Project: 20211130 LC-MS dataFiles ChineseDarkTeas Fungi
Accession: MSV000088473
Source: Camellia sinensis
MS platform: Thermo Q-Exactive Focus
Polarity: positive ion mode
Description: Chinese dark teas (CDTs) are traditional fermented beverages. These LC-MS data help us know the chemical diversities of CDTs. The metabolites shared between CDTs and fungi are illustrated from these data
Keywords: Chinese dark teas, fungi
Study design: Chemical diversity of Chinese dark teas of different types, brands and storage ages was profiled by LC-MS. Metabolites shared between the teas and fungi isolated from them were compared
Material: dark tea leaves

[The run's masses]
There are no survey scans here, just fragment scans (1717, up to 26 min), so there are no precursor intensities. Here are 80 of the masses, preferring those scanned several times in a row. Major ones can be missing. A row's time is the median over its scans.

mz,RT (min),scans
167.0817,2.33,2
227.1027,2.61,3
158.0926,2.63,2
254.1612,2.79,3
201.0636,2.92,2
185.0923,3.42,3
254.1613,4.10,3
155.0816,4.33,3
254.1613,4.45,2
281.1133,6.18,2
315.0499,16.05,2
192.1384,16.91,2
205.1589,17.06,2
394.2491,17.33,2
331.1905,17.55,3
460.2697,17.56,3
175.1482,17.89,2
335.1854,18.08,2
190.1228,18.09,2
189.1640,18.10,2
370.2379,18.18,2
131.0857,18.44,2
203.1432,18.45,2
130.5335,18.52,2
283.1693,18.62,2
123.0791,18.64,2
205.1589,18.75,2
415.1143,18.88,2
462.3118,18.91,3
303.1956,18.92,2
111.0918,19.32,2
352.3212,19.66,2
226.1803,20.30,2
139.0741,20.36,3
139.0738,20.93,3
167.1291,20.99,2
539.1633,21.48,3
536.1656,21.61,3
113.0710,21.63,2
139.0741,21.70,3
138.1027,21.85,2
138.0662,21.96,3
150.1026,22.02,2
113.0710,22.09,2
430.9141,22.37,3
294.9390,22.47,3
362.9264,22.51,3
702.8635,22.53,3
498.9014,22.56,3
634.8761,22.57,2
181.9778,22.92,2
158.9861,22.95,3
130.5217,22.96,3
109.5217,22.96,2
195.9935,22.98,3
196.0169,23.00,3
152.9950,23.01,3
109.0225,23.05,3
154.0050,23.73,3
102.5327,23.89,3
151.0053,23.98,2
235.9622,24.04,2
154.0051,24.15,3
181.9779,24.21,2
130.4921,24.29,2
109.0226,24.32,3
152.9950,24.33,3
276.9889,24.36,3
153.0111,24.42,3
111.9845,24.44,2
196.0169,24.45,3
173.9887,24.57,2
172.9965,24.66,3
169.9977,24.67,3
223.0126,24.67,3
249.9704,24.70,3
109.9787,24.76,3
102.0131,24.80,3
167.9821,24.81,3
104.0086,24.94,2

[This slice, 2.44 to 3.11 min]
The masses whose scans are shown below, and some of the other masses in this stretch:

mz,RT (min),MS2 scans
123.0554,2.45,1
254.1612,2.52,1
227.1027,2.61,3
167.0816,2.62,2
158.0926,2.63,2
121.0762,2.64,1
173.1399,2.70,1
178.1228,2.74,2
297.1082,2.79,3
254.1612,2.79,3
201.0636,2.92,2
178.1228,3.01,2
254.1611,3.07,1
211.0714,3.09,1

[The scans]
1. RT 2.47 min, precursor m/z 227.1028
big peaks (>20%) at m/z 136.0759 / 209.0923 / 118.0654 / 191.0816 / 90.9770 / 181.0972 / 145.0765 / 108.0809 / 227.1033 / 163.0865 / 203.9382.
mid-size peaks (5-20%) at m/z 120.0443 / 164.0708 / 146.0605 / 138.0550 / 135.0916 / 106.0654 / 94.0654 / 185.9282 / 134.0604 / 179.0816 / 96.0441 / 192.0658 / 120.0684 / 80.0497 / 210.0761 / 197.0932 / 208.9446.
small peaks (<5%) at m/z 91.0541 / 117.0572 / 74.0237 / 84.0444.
Assigned ions: 209.0923 C10H13N2O3+, 136.0759 C8H10NO+, 118.0654 C8H8N+. C10H15N2O4+; most likely C10H14N2O4 as [M+H]+. No structure assigned.
Structure candidates for C10H14N2O4 [M+H]+, most likely first: 12% NC(CCn1c(C=O)ccc1CO)C(=O)O (in silico); 3% 2-amino-4-(2-amino-5-hydroxyphenyl)-4-hydroxybutanoic acid, Nc1ccc(O)cc1C(O)CC(N)C(=O)O; 85% other

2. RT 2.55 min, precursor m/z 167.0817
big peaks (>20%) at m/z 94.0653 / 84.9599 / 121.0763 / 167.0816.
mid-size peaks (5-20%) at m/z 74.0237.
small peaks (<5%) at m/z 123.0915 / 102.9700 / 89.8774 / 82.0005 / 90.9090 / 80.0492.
Peaks explained: 123.0915 C7H11N2+, 121.0763 C7H9N2+, 94.0653 C6H8N+, 74.0237 C2H4NO2+. C8H11N2O2+; most likely C8H10N2O2 as [M+H]+. No structure assigned.
Structure candidates for C8H10N2O2 [M+H]+, most likely first: 13% O=C(O)C1Cc2c[nH]cc2CN1; 8% O=C(O)C1Cc2[nH]ccc2CN1; 79% other

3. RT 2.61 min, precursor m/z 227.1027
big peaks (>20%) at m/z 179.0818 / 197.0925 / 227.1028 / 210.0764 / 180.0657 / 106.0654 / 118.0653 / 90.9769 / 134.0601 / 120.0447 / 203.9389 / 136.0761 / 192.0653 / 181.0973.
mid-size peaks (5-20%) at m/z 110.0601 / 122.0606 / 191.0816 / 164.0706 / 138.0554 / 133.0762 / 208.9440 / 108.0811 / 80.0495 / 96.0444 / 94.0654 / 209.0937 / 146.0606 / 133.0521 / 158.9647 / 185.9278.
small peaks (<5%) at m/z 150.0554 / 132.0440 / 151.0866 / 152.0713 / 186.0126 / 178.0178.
Assigned product ions: 210.0764 C10H12NO4+, 197.0925 C9H13N2O3+, 180.0657 C9H10NO3+, 179.0818 C9H11N2O2+, 118.0653 C8H8N+, 106.0654 C7H8N+. C10H15N2O4+; most likely C10H14N2O4 as [M+H]+. No structure assigned.
Structure candidates for C10H14N2O4 [M+H]+, most likely first: 10% Porphobilinogen, NCc1[nH]cc(CCC(=O)O)c1CC(=O)O; 90% other

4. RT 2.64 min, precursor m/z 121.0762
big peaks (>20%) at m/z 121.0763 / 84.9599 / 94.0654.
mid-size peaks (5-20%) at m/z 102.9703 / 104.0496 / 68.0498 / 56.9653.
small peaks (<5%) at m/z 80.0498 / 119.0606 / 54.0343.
Precursor loses NH3 to 104.0496, HCN to 94.0654. C7H9N2+; most likely C7H8N2 as [M+H]+. No structure assigned.

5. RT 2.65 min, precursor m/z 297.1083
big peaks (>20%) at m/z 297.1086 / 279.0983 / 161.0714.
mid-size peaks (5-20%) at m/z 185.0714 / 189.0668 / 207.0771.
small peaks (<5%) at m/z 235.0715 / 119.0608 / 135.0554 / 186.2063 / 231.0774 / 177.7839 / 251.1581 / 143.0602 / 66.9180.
Fragments: 279.0983 C13H15N2O5+, 185.0714 C11H9N2O+, 161.0714 C9H9N2O+. C13H17N2O6+; most likely C13H16N2O6 as [M+H]+. No structure assigned.

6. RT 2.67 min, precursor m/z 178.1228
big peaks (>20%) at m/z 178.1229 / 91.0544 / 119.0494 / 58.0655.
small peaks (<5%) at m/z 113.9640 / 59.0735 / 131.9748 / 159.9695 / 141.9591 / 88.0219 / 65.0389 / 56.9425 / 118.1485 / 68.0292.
Assigned product ions: 119.0494 C8H7O+, 91.0544 C7H7+, 58.0655 C3H8N+. The ion is C11H16NO+.
Structure candidates for C11H16NO [M]+, most likely first: 34% (3-formylphenyl)methyl-trimethylazanium, C[N+](C)(C)Cc1cccc(C=O)c1; 27% (2-formylphenyl)methyl-trimethylazanium, C[N+](C)(C)Cc1ccccc1C=O; 16% trimethyl(phenacyl)azanium, C[N+](C)(C)CC(=O)c1ccccc1; 4% (4-formylphenyl)methyl-trimethylazanium, C[N+](C)(C)Cc1ccc(C=O)cc1; 19% other

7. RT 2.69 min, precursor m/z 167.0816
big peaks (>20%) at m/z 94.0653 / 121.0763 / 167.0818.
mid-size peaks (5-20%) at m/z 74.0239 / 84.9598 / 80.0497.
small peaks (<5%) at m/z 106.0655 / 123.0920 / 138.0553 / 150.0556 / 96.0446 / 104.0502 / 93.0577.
Fragments: 121.0763 C7H9N2+, 94.0653 C6H8N+, 80.0497 C5H6N+, 74.0239 C2H4NO2+. C8H11N2O2+; most likely C8H10N2O2 as [M+H]+. No structure assigned.
Structure candidates for C8H10N2O2 [M+H]+, most likely first: 13% O=C(O)C1Cc2c[nH]cc2CN1; 8% O=C(O)C1Cc2[nH]ccc2CN1; 79% other

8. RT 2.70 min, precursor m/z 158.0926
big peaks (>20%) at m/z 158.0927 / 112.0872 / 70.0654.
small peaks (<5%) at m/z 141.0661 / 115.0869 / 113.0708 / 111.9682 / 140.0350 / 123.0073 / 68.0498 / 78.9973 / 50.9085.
Assigned product ions: 141.0661 C6H9N2O2+, 115.0869 C5H11N2O+, 112.0872 C5H10N3+, 70.0654 C4H8N+. C6H12N3O2+; most likely C6H11N3O2 as [M+H]+. No structure assigned. Likely class: Carboxylic acids and derivatives.
Structure candidates for C6H11N3O2 [M+H]+, most likely first: 21% 2-amino-5-(cyanoamino)pentanoic acid, N#CNCCCC(N)C(=O)O; 21% NC1=NCCCC(C(=O)O)N1; 4% 2-amino-2-(propyliminomethylimino)acetic acid, CCCN=CN=C(N)C(=O)O; 54% other

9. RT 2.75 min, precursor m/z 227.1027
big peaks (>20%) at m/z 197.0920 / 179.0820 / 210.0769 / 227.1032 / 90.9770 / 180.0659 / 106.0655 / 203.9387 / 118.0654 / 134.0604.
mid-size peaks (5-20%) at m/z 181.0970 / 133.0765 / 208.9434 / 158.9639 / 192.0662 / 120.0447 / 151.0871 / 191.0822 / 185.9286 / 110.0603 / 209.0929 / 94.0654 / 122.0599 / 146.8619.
Assigned ions: 197.0920 C9H13N2O3+, 179.0820 C9H11N2O2+. C10H15N2O4+; most likely C10H14N2O4 as [M+H]+. No structure assigned.
Structure candidates for C10H14N2O4 [M+H]+, most likely first: 10% Porphobilinogen, NCc1[nH]cc(CCC(=O)O)c1CC(=O)O; 90% other

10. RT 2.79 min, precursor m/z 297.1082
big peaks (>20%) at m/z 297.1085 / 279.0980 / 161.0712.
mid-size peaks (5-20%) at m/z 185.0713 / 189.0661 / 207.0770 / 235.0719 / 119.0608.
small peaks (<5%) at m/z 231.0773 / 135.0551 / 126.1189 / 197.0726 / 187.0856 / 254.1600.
Peaks explained: 279.0980 C13H15N2O5+, 235.0719 C11H11N2O4+, 207.0770 C10H11N2O3+, 189.0661 C10H9N2O2+, 185.0713 C11H9N2O+, 161.0712 C9H9N2O+. C13H17N2O6+; most likely C13H16N2O6 as [M+H]+. No structure assigned.

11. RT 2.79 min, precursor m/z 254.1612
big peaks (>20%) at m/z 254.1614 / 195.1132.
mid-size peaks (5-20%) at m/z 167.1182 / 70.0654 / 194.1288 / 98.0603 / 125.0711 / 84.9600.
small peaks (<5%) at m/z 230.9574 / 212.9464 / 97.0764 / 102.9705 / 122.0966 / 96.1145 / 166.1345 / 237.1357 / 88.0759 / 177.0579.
Fragment formulas: 195.1132 C10H15N2O2+, 167.1182 C9H15N2O+, 70.0654 C4H8N+. The ion is C11H20N5O2+. Likely class: Carboxylic acids and derivatives.

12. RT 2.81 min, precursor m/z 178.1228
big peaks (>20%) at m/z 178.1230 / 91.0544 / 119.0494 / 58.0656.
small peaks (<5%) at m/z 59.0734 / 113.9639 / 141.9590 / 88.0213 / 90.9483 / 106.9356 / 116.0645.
Assigned ions: 119.0494 C8H7O+, 91.0544 C7H7+. The ion is C11H16NO+.
Structure candidates for C11H16NO [M]+, most likely first: 34% (3-formylphenyl)methyl-trimethylazanium, C[N+](C)(C)Cc1cccc(C=O)c1; 27% (2-formylphenyl)methyl-trimethylazanium, C[N+](C)(C)Cc1ccccc1C=O; 16% trimethyl(phenacyl)azanium, C[N+](C)(C)CC(=O)c1ccccc1; 4% (4-formylphenyl)methyl-trimethylazanium, C[N+](C)(C)Cc1ccc(C=O)cc1; 19% other

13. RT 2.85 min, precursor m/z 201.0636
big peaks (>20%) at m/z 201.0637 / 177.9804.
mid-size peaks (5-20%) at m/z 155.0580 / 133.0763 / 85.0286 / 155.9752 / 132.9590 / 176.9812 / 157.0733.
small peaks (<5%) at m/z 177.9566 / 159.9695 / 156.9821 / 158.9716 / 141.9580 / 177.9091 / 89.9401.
Precursor loses CO2 to 157.0733, CH2O2 to 155.0580. The ion is C9H10N2NaO2+. Another ion of the same compound would help confirm this.

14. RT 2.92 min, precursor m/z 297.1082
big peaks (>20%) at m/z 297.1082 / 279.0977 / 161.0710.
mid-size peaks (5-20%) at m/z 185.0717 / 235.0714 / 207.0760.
Fragments: 279.0977 C13H15N2O5+, 235.0714 C11H11N2O4+, 207.0760 C10H11N2O3+, 185.0717 C11H9N2O+, 161.0710 C9H9N2O+. C13H17N2O6+; most likely C13H16N2O6 as [M+H]+. No structure assigned.

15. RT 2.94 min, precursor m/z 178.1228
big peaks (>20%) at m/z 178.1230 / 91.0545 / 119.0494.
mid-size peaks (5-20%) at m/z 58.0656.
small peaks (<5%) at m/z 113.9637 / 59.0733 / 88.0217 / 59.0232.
Assigned ions: 119.0494 C8H7O+, 91.0545 C7H7+, 58.0656 C3H8N+. The ion is C11H16NO+. Likely class: Benzene and substituted derivatives.
Structure candidates for C11H16NO [M]+, most likely first: 34% (3-formylphenyl)methyl-trimethylazanium, C[N+](C)(C)Cc1cccc(C=O)c1; 27% (2-formylphenyl)methyl-trimethylazanium, C[N+](C)(C)Cc1ccccc1C=O; 16% trimethyl(phenacyl)azanium, C[N+](C)(C)CC(=O)c1ccccc1; 4% (4-formylphenyl)methyl-trimethylazanium, C[N+](C)(C)Cc1ccc(C=O)cc1; 19% other

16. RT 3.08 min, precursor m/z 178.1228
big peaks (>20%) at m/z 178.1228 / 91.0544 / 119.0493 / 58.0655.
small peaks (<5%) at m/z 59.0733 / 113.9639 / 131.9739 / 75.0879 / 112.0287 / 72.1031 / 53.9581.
Fragments: 119.0493 C8H7O+, 91.0544 C7H7+. The ion is C11H16NO+.
Structure candidates for C11H16NO [M]+, most likely first: 34% (3-formylphenyl)methyl-trimethylazanium, C[N+](C)(C)Cc1cccc(C=O)c1; 27% (2-formylphenyl)methyl-trimethylazanium, C[N+](C)(C)Cc1ccccc1C=O; 16% trimethyl(phenacyl)azanium, C[N+](C)(C)CC(=O)c1ccccc1; 4% (4-formylphenyl)methyl-trimethylazanium, C[N+](C)(C)Cc1ccc(C=O)cc1; 19% other

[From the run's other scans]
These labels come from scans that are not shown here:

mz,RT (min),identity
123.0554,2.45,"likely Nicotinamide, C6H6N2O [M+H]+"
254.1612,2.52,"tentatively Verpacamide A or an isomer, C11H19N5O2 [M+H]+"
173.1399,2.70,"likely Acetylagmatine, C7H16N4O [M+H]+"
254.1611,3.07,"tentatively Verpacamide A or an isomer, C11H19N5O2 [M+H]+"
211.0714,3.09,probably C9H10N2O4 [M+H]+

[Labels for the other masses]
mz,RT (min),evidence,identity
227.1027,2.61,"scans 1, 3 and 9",probably C10H14N2O4 [M+H]+
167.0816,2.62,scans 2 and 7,probably C8H10N2O2 [M+H]+
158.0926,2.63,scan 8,probably C6H11N3O2 [M+H]+
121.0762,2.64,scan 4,probably C7H8N2 [M+H]+
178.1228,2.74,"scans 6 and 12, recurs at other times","C11H16NO+ (perhaps background, or a peak's tail)"
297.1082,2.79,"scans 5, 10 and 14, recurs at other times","probably C13H16N2O6 [M+H]+ (perhaps background, or a peak's tail)"
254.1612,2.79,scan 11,C11H20N5O2+
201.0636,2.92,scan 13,probably C9H10N2NaO2+
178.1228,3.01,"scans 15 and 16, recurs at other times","C11H16NO+ (perhaps background, or a peak's tail)"